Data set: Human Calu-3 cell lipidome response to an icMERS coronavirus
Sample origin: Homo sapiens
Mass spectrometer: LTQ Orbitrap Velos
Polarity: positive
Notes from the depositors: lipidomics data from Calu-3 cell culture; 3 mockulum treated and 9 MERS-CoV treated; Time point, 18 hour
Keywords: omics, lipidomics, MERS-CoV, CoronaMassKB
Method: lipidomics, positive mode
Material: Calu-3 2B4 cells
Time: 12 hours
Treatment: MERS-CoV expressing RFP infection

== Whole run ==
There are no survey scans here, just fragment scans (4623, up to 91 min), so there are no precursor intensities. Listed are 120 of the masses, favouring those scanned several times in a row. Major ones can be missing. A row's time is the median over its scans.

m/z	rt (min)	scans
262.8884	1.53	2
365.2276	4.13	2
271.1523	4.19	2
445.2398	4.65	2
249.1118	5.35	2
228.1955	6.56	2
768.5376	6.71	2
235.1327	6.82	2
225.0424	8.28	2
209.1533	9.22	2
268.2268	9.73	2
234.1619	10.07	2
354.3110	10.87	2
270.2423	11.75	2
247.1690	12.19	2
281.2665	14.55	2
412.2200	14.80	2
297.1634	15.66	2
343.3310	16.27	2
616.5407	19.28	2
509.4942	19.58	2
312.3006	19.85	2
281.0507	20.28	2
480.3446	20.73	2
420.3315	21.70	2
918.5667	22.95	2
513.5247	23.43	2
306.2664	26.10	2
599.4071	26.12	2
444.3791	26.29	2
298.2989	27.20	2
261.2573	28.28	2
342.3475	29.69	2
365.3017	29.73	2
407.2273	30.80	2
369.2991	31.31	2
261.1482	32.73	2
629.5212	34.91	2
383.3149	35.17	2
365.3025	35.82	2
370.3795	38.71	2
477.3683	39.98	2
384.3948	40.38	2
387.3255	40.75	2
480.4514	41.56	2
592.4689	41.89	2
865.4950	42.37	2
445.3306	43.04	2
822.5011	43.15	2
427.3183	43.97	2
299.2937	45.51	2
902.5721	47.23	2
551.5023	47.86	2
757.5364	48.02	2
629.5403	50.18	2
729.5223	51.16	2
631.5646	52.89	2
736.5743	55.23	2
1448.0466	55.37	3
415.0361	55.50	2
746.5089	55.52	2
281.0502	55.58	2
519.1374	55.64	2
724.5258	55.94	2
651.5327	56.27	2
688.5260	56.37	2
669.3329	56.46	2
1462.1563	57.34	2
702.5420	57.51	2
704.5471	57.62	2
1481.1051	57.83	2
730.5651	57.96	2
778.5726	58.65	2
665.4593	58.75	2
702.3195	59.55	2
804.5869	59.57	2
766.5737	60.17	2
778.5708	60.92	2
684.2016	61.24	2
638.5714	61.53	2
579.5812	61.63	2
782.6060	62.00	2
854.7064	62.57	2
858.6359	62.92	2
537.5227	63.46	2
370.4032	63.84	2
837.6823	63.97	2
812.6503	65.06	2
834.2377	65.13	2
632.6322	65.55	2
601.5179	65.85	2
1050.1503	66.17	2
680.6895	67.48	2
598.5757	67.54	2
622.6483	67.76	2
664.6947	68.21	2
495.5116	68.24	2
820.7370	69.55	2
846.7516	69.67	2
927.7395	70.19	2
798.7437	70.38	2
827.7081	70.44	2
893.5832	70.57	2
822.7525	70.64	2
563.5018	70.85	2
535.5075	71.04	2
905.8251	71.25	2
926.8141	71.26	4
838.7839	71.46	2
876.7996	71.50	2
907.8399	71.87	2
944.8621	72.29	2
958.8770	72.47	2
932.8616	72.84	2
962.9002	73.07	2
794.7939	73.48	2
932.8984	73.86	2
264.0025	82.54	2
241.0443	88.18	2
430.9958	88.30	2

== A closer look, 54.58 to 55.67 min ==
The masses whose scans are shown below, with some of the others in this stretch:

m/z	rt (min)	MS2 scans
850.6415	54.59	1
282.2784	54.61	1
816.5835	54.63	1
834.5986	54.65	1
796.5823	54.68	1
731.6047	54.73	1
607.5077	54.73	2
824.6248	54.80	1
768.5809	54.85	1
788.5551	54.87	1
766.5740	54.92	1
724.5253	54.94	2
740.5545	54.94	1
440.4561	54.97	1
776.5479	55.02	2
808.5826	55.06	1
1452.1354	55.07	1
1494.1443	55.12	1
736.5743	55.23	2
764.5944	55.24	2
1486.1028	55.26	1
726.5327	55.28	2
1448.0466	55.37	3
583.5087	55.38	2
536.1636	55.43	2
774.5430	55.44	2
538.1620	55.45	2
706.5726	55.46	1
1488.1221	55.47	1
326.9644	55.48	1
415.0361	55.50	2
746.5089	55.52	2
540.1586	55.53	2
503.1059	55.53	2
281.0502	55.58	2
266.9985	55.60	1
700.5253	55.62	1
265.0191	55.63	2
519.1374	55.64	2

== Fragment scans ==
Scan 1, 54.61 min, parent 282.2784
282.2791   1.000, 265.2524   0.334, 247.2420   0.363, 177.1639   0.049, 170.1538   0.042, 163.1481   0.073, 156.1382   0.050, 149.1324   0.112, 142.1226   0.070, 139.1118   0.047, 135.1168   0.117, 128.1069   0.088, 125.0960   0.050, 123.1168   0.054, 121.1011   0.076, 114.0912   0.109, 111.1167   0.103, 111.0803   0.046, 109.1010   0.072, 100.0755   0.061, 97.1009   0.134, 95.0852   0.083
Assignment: A weak lead: FA 18:1 amide, C18H35NO, [M+H]+. Confidence 0.61.
Peak formulas, by exact mass:
95.0852 C7H11+ loss of C11H25NO
97.1009 C7H13+ loss of C11H23NO
100.0755 C5H10NO+ loss of C13H26
109.1010 C8H13+ loss of C10H23NO
111.0803 C7H11O+ loss of C11H25N
111.1167 C8H15+ loss of C10H21NO
114.0912 C6H12NO+ loss of C12H24
121.1011 C9H13+
123.1168 C9H15+ loss of C9H21NO
125.0960 C8H13O+ loss of C10H23N
128.1069 C7H14NO+ loss of C11H22
135.1168 C10H15+
139.1118 C9H15O+ loss of C9H21N
142.1226 C8H16NO+ loss of C10H20
149.1324 C11H17+
156.1382 C9H18NO+ loss of C9H18
170.1538 C10H20NO+ loss of C8H16
247.2420 C18H31+ loss of H2O + NH3
265.2524 C18H33O+ loss of NH3
282.2791 C18H36NO+ (precursor)

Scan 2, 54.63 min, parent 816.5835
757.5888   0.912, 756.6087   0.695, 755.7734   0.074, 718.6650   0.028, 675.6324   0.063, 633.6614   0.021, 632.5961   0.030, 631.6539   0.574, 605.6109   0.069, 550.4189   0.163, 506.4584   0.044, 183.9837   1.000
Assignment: Tentative composition C46H84NNaO7P+. Another ion of the same compound would help confirm this.

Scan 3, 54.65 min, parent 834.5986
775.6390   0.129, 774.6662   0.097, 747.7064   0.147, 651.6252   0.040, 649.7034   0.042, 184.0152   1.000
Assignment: Probably PC 40:6, C48H84NO8P, as [M+H]+. Confidence 0.79.
Peak formulas, by exact mass:
184.0152 C7H7NO3P+

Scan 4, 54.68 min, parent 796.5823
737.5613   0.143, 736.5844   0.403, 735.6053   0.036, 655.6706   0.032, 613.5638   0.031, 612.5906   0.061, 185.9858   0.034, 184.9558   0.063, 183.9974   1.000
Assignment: Tentative composition C45H83NO8P+. A better scan would help confirm this. Some main peaks are unassigned, so the spectrum may be mixed.

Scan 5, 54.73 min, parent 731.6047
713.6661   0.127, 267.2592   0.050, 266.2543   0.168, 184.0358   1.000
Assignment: Composition C41H84N2O6P+; not identified further.

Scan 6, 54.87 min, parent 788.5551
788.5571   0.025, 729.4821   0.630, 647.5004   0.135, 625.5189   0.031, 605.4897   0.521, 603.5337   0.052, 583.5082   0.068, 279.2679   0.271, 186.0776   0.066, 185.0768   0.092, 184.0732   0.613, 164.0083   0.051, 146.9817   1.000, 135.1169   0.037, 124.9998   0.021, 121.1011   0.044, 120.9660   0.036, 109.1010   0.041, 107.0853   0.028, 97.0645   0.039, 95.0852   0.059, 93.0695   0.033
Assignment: Lipid PC O-36:5 (C44H80NO7P, [M+Na]+); chains and positions are not fixed. Confidence 0.90.
Peak formulas, by exact mass:
95.0852 C7H11+
109.1010 C8H13+
121.1011 C9H13+
146.9817 C2H5NaO4P+
164.0083 C2H8NNaO4P+
279.2679 C19H35O+
729.4821 C41H71NaO7P+ loss of C3H9N
788.5571 C44H80NNaO7P+ (precursor)

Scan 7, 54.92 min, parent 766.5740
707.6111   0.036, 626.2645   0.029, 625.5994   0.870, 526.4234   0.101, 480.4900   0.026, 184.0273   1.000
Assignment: Appears at about the same time as scan 6, and together they fit one molecule, C44H80NO7P, as [M+Na]+ there and [M+H]+ here. Without that clue: Probably PC 36:3, C44H82NO8P, as [M+H-H2O]+. A better scan would help confirm this. Confidence 0.75.
Peak formulas, by exact mass:
184.0273 C8H9O3P+•

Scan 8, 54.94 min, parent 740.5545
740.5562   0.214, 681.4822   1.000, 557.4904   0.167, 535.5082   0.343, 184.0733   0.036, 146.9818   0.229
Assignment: A weak lead: PC O-32:1, C40H80NO7P, [M+Na]+. Confidence 0.55.
Peak formulas, by exact mass:
146.9818 C2H5NaO4P+
535.5082 C35H67O3+
681.4822 C37H71NaO7P+ loss of C3H9N
740.5562 C40H80NNaO7P+ (precursor)

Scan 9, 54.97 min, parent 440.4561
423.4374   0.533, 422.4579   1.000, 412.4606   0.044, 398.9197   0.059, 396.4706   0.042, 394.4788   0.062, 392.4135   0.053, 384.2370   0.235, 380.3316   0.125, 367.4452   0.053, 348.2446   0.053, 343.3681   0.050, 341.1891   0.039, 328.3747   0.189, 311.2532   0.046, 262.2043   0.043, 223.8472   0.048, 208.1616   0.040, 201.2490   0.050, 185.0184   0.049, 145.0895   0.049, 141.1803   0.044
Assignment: Tentative composition C27H58N3O+. A better scan would help confirm this. Some main peaks are unassigned, so the spectrum may be mixed.

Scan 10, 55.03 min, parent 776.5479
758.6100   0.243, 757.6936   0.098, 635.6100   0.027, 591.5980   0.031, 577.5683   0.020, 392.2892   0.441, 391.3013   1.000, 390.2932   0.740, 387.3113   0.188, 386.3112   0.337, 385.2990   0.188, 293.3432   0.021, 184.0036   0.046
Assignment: Tentative composition C45H77NO7P+. What was isolated is the M+2 isotope of that ion. Confidence 0.84.

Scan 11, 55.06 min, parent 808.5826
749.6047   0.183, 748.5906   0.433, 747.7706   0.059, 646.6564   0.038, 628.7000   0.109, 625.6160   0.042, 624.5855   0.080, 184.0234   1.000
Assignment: A weak lead: PC 38:5, C46H82NO8P, [M+H]+. Confidence 0.65.
Peak formulas, by exact mass:
184.0234 C7H6NO5+

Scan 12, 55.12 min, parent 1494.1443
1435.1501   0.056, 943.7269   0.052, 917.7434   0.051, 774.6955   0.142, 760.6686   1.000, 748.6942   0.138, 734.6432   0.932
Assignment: Tentative composition C80H164N2NaO16P2+. Another ion of the same compound would help confirm this. Some main peaks are unassigned, so the spectrum may be mixed.

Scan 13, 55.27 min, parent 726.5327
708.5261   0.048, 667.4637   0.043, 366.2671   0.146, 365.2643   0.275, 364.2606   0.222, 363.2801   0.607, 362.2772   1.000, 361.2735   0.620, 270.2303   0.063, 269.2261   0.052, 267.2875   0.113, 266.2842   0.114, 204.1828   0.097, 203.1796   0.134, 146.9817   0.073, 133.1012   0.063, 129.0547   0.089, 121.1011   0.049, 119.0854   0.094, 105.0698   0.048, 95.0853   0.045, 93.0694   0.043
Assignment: Tentative composition C41H75NO7P+. Confidence 0.88. Class: Glycerophospholipids. What was isolated is the M+2 isotope of that ion.

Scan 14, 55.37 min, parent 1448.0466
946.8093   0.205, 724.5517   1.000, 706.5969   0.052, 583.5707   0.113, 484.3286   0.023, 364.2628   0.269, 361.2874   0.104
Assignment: Composition C82H149N2O14P2+; not identified further. Another ion of the same compound would help confirm this. Some main peaks are unassigned, so the spectrum may be mixed.

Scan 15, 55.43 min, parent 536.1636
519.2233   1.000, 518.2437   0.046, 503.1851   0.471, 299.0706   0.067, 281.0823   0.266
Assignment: Reads as siloxane background ion. A better scan would help confirm this. Confidence 0.93.

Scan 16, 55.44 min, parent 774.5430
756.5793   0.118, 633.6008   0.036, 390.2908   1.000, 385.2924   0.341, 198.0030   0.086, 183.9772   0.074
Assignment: Tentative composition C45H77NO7P+. Confidence 0.89. Class: Glycerophospholipids. A better scan would help confirm this.

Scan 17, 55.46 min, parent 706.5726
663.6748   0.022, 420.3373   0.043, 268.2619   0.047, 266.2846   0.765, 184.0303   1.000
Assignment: Tentative composition C39H81NO7P+. A better scan would help confirm this.

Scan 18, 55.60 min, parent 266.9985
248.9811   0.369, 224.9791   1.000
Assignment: Reads as inorganic or metal-containing ion. A better scan would help confirm this. Confidence 0.78.

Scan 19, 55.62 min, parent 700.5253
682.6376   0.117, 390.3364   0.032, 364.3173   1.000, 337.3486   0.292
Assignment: Tentative composition C39H75NO7P+. A better scan would help confirm this. Some main peaks are unassigned, so the spectrum may be mixed.

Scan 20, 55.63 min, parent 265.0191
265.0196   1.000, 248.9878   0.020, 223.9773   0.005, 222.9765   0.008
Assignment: Reads as inorganic or metal-containing ion. Confidence 0.80.

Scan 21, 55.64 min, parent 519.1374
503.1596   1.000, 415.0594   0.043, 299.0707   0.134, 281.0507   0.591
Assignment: Reads as siloxane background ion. A better scan would help confirm this. Confidence 0.93.

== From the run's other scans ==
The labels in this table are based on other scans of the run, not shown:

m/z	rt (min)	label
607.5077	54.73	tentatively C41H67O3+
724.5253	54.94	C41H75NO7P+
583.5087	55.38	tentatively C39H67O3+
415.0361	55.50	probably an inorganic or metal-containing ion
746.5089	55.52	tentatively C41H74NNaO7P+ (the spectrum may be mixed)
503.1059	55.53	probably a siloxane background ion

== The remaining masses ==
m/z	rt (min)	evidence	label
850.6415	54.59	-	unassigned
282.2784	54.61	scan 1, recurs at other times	tentatively FA 18:1 amide, C18H35NO [M+H]+, usually a lab contaminant (perhaps background, or a peak's tail)
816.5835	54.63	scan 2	tentatively C46H84NNaO7P+
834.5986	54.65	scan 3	likely PC 40:6, C48H84NO8P [M+H]+
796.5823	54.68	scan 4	tentatively C45H83NO8P+ (the spectrum may be mixed)
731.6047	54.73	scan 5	probably C41H84N2O6P+
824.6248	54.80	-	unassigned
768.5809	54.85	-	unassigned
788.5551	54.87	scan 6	PC O-36:5, C44H80NO7P [M+Na]+
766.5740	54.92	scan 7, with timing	likely PC 36:3, C44H82NO8P [M+H-H2O]+, though it may just be [M+H]+ of the molecule that gives 788.5551 (PC O-36:5)
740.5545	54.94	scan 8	tentatively PC O-32:1, C40H80NO7P [M+Na]+
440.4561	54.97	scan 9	tentatively C27H58N3O+ (the spectrum may be mixed)
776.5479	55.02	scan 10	perhaps an isotope peak of C45H77NO7P+
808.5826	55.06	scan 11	tentatively PC 38:5, C46H82NO8P [M+H]+
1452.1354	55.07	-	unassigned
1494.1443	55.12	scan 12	tentatively C80H164N2NaO16P2+ (the spectrum may be mixed)
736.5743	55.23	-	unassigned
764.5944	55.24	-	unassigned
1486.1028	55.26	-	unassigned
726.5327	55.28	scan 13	perhaps an isotope peak of C41H75NO7P+
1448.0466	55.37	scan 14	probably C82H149N2O14P2+ (the spectrum may be mixed)
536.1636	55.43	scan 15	probably a siloxane background ion
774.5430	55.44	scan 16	tentatively C45H77NO7P+
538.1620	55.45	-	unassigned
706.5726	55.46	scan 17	tentatively C39H81NO7P+
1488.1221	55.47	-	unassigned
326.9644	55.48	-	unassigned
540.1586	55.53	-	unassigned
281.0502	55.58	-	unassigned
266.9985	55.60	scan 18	probably an inorganic or metal-containing ion
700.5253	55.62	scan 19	tentatively C39H75NO7P+ (the spectrum may be mixed)
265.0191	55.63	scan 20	probably an inorganic or metal-containing ion
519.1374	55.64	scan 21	probably a siloxane background ion